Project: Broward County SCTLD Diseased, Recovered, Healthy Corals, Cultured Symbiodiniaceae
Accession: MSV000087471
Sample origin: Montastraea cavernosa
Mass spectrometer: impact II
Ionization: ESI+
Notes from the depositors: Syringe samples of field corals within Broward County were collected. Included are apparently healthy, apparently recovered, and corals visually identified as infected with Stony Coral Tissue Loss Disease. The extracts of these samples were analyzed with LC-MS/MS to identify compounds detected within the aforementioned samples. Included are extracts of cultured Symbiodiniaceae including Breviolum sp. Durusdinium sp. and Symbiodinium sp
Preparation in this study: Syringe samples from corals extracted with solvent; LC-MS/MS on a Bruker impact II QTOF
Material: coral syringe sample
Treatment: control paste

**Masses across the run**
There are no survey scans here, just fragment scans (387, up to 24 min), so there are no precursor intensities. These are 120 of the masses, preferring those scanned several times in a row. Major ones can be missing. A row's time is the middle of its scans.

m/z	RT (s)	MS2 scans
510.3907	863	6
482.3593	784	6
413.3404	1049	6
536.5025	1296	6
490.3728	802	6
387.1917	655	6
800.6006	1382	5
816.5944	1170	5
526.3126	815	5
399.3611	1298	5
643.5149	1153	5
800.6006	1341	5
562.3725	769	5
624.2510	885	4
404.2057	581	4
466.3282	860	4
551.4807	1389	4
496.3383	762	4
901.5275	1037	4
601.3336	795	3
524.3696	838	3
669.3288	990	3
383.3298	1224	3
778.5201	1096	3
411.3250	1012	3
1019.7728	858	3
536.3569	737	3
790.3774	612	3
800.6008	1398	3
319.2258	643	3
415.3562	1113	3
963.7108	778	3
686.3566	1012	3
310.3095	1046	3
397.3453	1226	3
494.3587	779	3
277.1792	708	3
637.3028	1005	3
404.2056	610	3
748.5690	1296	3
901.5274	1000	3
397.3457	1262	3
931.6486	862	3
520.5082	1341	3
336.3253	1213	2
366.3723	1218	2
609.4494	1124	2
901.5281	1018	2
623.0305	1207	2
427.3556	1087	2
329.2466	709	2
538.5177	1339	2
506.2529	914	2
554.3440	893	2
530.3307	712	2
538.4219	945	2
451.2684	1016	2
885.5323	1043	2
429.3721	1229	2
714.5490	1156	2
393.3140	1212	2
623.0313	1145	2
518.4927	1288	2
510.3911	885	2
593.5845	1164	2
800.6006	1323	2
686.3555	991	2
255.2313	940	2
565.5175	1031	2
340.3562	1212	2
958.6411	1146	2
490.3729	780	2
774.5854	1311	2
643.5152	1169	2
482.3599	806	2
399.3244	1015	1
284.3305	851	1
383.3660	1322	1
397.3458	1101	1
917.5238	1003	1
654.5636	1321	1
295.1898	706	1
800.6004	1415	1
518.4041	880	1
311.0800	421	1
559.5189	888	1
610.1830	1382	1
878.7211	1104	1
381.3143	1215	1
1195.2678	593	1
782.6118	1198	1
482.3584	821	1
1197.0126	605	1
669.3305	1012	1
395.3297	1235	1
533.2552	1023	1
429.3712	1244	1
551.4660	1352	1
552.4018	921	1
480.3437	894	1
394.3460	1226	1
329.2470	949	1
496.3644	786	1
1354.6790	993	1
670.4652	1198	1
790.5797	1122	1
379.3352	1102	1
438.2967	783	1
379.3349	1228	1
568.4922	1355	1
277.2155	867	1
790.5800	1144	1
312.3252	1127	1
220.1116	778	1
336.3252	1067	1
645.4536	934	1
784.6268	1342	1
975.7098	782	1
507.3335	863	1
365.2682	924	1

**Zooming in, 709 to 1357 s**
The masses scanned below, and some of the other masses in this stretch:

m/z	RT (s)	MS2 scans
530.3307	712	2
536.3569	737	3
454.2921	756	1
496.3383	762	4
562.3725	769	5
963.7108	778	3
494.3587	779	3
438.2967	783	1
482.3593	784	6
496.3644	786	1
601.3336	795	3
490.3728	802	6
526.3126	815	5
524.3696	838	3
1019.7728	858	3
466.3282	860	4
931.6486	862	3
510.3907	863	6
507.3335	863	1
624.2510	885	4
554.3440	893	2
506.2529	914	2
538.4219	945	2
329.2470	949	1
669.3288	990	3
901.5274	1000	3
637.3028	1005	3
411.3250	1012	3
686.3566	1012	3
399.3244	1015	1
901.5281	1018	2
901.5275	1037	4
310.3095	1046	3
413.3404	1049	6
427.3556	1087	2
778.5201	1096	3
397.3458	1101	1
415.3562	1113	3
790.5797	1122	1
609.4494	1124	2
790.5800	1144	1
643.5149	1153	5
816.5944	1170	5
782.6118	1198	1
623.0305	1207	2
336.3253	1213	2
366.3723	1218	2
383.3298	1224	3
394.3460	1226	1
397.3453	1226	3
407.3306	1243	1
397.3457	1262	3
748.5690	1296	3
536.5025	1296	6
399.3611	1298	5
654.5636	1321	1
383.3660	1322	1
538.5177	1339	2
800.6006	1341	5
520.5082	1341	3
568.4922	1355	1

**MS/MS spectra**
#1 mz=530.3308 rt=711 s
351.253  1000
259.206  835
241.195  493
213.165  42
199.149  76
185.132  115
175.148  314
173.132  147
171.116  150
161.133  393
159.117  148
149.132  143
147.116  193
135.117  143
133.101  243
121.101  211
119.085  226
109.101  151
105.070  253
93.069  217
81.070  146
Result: Ion C27H48NO9+, likely [M+NH4]+ of C27H44O9; structure open. Estimated probability 0.92.
Peak formulas, by exact mass: 185.132 C14H17+; 175.148 C13H19+; 173.132 C13H17+; 171.116 C13H15+; 161.133 C12H17+; 159.117 C12H15+; 149.132 C11H17+; 147.116 C11H15+; 135.117 C10H15+; 133.101 C10H13+; 121.101 C9H13+; 119.085 C9H11+; 109.101 C8H13+; 105.070 C8H9+; 93.069 C7H9+; 81.070 C6H9+

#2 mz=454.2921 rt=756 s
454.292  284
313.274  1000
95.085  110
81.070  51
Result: Ion formula C21H45NO7P+; adduct and structure open.

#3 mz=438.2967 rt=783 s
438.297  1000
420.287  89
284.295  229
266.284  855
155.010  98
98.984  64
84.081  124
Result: Ion formula C21H45NO6P+; adduct and structure open.

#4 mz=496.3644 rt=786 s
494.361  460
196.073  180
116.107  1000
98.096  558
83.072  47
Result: Low-mass fragments fit 116.107 C6H14NO+, 98.096 C6H12N+. No confident formula. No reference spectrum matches.

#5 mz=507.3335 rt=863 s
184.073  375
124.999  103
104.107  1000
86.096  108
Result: Low-mass fragments fit 104.107 C5H14NO+, 86.096 C5H12N+. No confident formula. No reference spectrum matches.

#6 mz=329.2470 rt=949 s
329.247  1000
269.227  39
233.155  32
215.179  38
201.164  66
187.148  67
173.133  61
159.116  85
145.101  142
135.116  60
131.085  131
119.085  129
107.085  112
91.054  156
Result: Ion formula C22H33O2+; adduct and structure open. Estimated probability 1.00.
Peak formulas, by exact mass: 329.247 C22H33O2+ precursor; 215.179 C16H23+ (loss of C6H10O2); 201.164 C15H21+ (loss of C7H12O2); 187.148 C14H19+ (loss of C8H14O2); 159.116 C12H15+ (loss of C10H18O2); 145.101 C11H13+ (loss of C11H20O2); 135.116 C10H15+ (loss of C12H18O2); 131.085 C10H11+ (loss of C12H22O2); 119.085 C9H11+; 107.085 C8H11+; 91.054 C7H7+

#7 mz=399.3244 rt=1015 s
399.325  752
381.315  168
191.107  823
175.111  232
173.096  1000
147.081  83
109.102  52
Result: Ion C27H43O2+, likely [M+H]+ of C27H42O2; structure open. Estimated probability 0.90. Class: Steroids and steroid derivatives.
Peak formulas, by exact mass: 399.325 C27H43O2+ precursor; 191.107 C12H15O2+; 175.111 C12H15O+; 173.096 C12H13O+; 147.081 C10H11O+; 109.102 C8H13+
Possible structures for C27H42O2 [M+H]+ (probability): 44% CC(C)CCCC(C)C1CCC2C3=C(CCC21C)C1(C)CCC(O)CC1=CC3=O; 6% CC1=C(C=CC2=CCCC3(C)C2CCC3C(C)CCCC(C)C)CC(O)CC1=O; 50% something else

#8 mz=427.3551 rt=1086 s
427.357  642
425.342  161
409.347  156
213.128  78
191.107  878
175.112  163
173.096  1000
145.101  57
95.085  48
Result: Ion C29H47O2+, likely [M+H]+ of C29H46O2; structure open. Estimated probability 0.97. Class: Steroids and steroid derivatives.
Peak formulas, by exact mass: 427.357 C29H47O2+ precursor; 191.107 C12H15O2+; 175.112 C12H15O+; 173.096 C12H13O+; 145.101 C11H13+; 95.085 C7H11+
Possible structures for C29H46O2 [M+H]+ (probability): 31% CCC(CCC(C)C1CCC2C3=C(CCC21C)C1(C)CCC(O)CC1=CC3=O)C(C)C; 69% something else

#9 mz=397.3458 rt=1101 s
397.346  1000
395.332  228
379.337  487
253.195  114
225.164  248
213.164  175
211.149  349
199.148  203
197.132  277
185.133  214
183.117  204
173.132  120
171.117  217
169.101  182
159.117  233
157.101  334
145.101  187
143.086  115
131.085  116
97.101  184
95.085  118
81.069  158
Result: Ion formula C28H45O+; adduct and structure open. Estimated probability 1.00. Class: Steroids and steroid derivatives.
Peak formulas, by exact mass: 397.346 C28H45O+ precursor; 253.195 C19H25+ (loss of C9H20O); 225.164 C17H21+ (loss of C11H24O); 213.164 C16H21+ (loss of C12H24O); 197.132 C15H17+; 173.132 C13H17+; 171.117 C13H15+; 169.101 C13H13+; 159.117 C12H15+; 157.101 C12H13+; 145.101 C11H13+; 131.085 C10H11+; 97.101 C7H13+; 95.085 C7H11+; 81.069 C6H9+

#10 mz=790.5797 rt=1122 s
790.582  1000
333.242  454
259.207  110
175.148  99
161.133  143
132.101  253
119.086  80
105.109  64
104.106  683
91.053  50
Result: Low-mass fragments fit 132.101 C6H14NO2+, 104.106 C5H14NO+. No confident formula. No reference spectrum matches.

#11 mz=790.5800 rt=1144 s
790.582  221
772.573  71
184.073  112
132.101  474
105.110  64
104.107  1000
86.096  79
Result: Low-mass fragments fit 132.101 C6H14NO2+, 104.107 C5H14NO+. No confident formula. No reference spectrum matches.

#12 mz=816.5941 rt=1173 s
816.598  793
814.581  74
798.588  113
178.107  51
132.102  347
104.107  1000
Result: Low-mass fragments fit 132.102 C6H14NO2+, 104.107 C5H14NO+. No confident formula. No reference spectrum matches.

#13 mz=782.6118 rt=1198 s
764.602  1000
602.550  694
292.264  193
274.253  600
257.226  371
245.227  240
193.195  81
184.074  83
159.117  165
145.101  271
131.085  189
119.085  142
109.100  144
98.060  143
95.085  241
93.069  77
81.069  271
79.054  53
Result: Ion C45H84NO9+, likely [M+H]+ of C45H83NO9; structure open. Estimated probability 0.95. Class: Sphingolipids.
Peak formulas, by exact mass: 764.602 C45H82NO8+ (loss of H2O); 602.550 C39H72NO3+ (loss of C6H12O6); 274.253 C19H32N+; 257.226 C19H29+; 193.195 C14H25+; 159.117 C12H15+; 145.101 C11H13+; 131.085 C10H11+; 119.085 C9H11+; 109.100 C8H13+; 98.060 C5H8NO+; 95.085 C7H11+; 93.069 C7H9+; 81.069 C6H9+; 79.054 C6H7+

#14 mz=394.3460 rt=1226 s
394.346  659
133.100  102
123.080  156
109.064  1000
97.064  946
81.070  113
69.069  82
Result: Low-mass fragments fit 123.080 C8H11O+, 109.064 C7H9O+, 97.064 C6H9O+, 81.070 C6H9+. No confident formula. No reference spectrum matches.

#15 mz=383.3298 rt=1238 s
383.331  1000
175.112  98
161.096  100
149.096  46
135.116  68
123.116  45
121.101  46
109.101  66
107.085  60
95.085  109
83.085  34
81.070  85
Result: [M+H]+ of C27H42O; best candidate, uncertain: Cholest-4,6-Dien-3-One, CC(C)CCCC(C)C1CCC2C3C=CC4=CC(=O)CCC4(C)C3CCC12C. Estimated probability 0.64. Class: Steroids and steroid derivatives.
Peak formulas, by exact mass: 383.331 C27H43O+ precursor; 175.112 C12H15O+; 161.096 C11H13O+; 149.096 C10H13O+; 135.116 C10H15+; 123.116 C9H15+; 121.101 C9H13+; 109.101 C8H13+; 107.085 C8H11+; 95.085 C7H11+; 83.085 C6H11+; 81.070 C6H9+
Possible structures for C27H42O [M+H]+ (probability): 64% Cholest-4,6-Dien-3-One, CC(C)CCCC(C)C1CCC2C3C=CC4=CC(=O)CCC4(C)C3CCC12C; 8% 3,5-cholestadien-7-one, CC(C)CCCC(C)C1CCC2C3C(=O)C=C4C=CCCC4(C)C3CCC12C; 28% something else

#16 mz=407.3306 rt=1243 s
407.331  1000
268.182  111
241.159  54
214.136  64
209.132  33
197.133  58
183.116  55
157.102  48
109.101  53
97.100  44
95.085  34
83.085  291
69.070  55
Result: Low-mass fragments fit 109.101 C8H13+, 95.085 C7H11+, 83.085 C6H11+, 69.070 C5H9+. No confident formula. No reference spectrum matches.

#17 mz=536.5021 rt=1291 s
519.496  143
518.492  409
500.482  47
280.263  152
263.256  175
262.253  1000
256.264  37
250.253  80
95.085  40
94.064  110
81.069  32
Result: Ion C34H66NO3+, likely [M+H]+ of C34H65NO3; structure open. Estimated probability 0.97. Class: Sphingolipids.
Peak formulas, by exact mass: 518.492 C34H64NO2+ (loss of H2O); 280.263 C18H34NO+; 262.253 C18H32N+; 250.253 C17H32N+; 94.064 C6H8N+

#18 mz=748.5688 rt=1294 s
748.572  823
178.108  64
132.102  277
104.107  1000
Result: Best ion formula, uncertain: C44H78NO8+.
Peak formulas, by exact mass: 748.572 C44H78NO8+ precursor; 132.102 C6H14NO2+; 104.107 C5H14NO+

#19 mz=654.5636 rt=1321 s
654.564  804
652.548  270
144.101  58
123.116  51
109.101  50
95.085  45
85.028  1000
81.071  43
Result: Candidate ion formulas, none certain: C39H76NO6+, score 0.58. Under C39H76NO6+: fragment formulas: 123.116 C9H15+, 109.101 C8H13+, 95.085 C7H11+, 85.028 C4H5O2+. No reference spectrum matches.

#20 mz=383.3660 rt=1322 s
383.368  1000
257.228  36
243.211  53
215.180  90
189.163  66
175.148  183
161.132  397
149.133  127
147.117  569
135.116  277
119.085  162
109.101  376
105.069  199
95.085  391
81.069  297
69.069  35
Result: Ion formula C28H47+; adduct and structure open. Estimated probability 1.00. Class: Steroids and steroid derivatives.
Peak formulas, by exact mass: 383.368 C28H47+ precursor; 189.163 C14H21+ (loss of C14H26); 175.148 C13H19+; 161.132 C12H17+; 149.133 C11H17+; 147.117 C11H15+; 135.116 C10H15+; 119.085 C9H11+; 109.101 C8H13+; 105.069 C8H9+; 95.085 C7H11+; 81.069 C6H9+; 69.069 C5H9+

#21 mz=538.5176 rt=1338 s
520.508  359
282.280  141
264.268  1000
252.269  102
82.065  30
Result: Cer 18:1;O2/16:0, C34H67NO3, [M+H]+; ceramide by its class-specific fragments.
Peak formulas, by exact mass: 520.508 C34H66NO2+ (loss of H2O); 264.268 C18H34N+; 252.269 C17H34N+

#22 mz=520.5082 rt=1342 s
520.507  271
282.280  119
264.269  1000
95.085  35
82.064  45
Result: Elutes with scan 21, and together they fit one molecule, C34H67NO3, as [M+H]+ there and [M+H-H2O]+ here. So this ion is probably C34H66NO2+.

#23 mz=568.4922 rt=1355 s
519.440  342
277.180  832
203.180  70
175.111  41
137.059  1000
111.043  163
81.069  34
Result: The ion is best explained as C34H66NO5+.
Peak formulas, by exact mass: 519.440 C33H59O4+; 277.180 C17H25O3+; 203.180 C15H23+; 175.111 C12H15O+; 137.059 C8H9O2+; 111.043 C6H7O2+

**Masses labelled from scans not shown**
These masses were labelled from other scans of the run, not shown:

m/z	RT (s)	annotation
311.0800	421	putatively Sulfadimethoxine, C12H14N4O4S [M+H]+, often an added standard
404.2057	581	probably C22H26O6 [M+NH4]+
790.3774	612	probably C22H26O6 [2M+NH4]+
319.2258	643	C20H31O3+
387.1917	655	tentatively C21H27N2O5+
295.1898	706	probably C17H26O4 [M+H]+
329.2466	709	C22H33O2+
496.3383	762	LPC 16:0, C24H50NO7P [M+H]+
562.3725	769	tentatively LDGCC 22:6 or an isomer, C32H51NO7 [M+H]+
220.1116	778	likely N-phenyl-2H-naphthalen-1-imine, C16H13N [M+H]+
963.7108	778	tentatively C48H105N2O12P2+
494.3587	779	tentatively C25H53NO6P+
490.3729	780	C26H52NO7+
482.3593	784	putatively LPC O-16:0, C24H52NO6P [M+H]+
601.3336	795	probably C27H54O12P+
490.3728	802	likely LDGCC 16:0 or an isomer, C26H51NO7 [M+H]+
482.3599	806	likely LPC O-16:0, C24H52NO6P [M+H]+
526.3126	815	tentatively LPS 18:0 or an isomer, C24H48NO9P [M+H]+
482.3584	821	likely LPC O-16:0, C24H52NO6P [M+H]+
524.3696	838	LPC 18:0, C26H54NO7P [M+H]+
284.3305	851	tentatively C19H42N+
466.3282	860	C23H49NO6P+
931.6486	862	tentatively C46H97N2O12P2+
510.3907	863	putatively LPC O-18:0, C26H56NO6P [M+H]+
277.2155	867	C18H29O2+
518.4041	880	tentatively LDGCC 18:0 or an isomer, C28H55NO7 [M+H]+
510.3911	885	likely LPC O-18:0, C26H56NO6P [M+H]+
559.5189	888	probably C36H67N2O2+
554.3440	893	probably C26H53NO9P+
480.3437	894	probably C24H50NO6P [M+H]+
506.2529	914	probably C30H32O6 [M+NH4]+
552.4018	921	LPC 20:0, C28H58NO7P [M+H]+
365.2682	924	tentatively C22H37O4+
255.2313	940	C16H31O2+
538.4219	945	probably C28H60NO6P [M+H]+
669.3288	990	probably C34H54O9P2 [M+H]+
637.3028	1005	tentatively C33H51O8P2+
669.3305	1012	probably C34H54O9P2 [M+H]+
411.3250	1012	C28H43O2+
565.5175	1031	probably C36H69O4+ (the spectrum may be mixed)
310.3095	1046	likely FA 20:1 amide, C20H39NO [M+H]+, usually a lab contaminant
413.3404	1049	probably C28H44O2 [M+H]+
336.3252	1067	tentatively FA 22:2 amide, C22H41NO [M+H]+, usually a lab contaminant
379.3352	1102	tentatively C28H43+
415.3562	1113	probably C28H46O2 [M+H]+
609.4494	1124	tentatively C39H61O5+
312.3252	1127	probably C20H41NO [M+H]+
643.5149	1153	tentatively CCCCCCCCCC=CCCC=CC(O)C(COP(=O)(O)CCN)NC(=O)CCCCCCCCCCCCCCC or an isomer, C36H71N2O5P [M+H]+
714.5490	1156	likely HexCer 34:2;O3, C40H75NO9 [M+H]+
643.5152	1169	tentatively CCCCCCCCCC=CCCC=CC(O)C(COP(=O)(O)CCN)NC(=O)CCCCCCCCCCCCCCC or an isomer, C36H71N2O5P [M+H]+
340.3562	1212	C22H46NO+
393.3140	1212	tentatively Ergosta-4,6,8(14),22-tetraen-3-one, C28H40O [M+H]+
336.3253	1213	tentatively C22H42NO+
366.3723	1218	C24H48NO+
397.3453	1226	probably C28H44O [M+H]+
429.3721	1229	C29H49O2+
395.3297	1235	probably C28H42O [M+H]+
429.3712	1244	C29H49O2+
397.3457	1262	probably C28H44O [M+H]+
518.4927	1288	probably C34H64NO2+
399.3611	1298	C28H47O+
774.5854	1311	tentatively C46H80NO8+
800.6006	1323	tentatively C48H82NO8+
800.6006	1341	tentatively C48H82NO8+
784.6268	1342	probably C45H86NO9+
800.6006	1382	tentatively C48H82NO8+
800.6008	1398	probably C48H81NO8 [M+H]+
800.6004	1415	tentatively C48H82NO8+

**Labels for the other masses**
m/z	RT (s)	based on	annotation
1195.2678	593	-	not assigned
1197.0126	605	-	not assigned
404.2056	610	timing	probably [M+NH4]+ of the molecule that gives 790.3774 (C22H26O6)
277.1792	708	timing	probably [M+H-H2O]+ of the molecule that gives 295.1898 (C17H26O4)
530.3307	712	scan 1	probably C27H44O9 [M+NH4]+
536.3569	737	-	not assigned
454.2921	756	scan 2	probably C21H45NO7P+
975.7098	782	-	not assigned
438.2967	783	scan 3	probably C21H45NO6P+
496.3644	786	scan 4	not assigned
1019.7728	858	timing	probably [2M+H]+ of the molecule that gives 510.3907 (putatively LPC O-18:0)
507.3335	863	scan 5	not assigned
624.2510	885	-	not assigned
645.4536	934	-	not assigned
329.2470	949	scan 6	C22H33O2+
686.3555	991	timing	probably [M+NH4]+ of the molecule that gives 669.3288 (C34H54O9P2)
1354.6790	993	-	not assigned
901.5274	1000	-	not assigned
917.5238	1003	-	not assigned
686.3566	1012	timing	probably [M+NH4]+ of the molecule that gives 669.3305 (C34H54O9P2)
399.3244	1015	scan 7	probably C27H42O2 [M+H]+
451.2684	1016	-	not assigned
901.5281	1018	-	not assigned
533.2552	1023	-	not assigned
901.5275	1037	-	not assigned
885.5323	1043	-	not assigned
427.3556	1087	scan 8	probably C29H46O2 [M+H]+
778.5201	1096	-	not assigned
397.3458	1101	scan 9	C28H45O+
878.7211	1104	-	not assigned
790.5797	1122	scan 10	not assigned
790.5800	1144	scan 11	not assigned
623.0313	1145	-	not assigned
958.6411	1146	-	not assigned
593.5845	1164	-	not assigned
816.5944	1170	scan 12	not assigned
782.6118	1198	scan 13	probably C45H83NO9 [M+H]+
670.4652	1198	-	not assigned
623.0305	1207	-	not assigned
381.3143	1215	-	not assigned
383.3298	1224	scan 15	tentatively Cholest-4,6-Dien-3-One, C27H42O [M+H]+
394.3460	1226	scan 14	not assigned
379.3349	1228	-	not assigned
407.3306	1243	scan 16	not assigned
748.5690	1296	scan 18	tentatively C44H78NO8+
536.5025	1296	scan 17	probably C34H65NO3 [M+H]+
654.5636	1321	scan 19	not assigned
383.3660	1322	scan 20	C28H47+
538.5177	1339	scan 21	Cer 18:1;O2/16:0, C34H67NO3 [M+H]+
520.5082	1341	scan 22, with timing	probably [M+H-H2O]+ of the molecule that gives 538.5177 (Cer 18:1;O2/16:0)
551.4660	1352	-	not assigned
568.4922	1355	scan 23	C34H66NO5+
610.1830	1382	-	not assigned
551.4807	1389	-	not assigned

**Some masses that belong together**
- At 612 s, 2 masses probably come from one molecule, C22H26O6: 790.3774 [2M+NH4]+ and 404.2056 [M+NH4]+.
- At 706 s, 2 masses probably come from one molecule, C17H26O4: 295.1898 [M+H]+ and 277.1792 [M+H-H2O]+.
- At 863 s, 2 masses probably come from one molecule, putatively LPC O-18:0 (C26H56NO6P): 510.3907 [M+H]+ and 1019.7728 [2M+H]+.
- At 990 s, 2 masses probably come from one molecule, C34H54O9P2: 669.3288 [M+H]+ and 686.3555 [M+NH4]+.
- At 1012 s, 2 masses probably come from one molecule, C34H54O9P2: 669.3305 [M+H]+ and 686.3566 [M+NH4]+.
- At 1339 s, 2 masses probably come from one molecule, Cer 18:1;O2/16:0 (C34H67NO3): 538.5177 [M+H]+ and 520.5082 [M+H-H2O]+.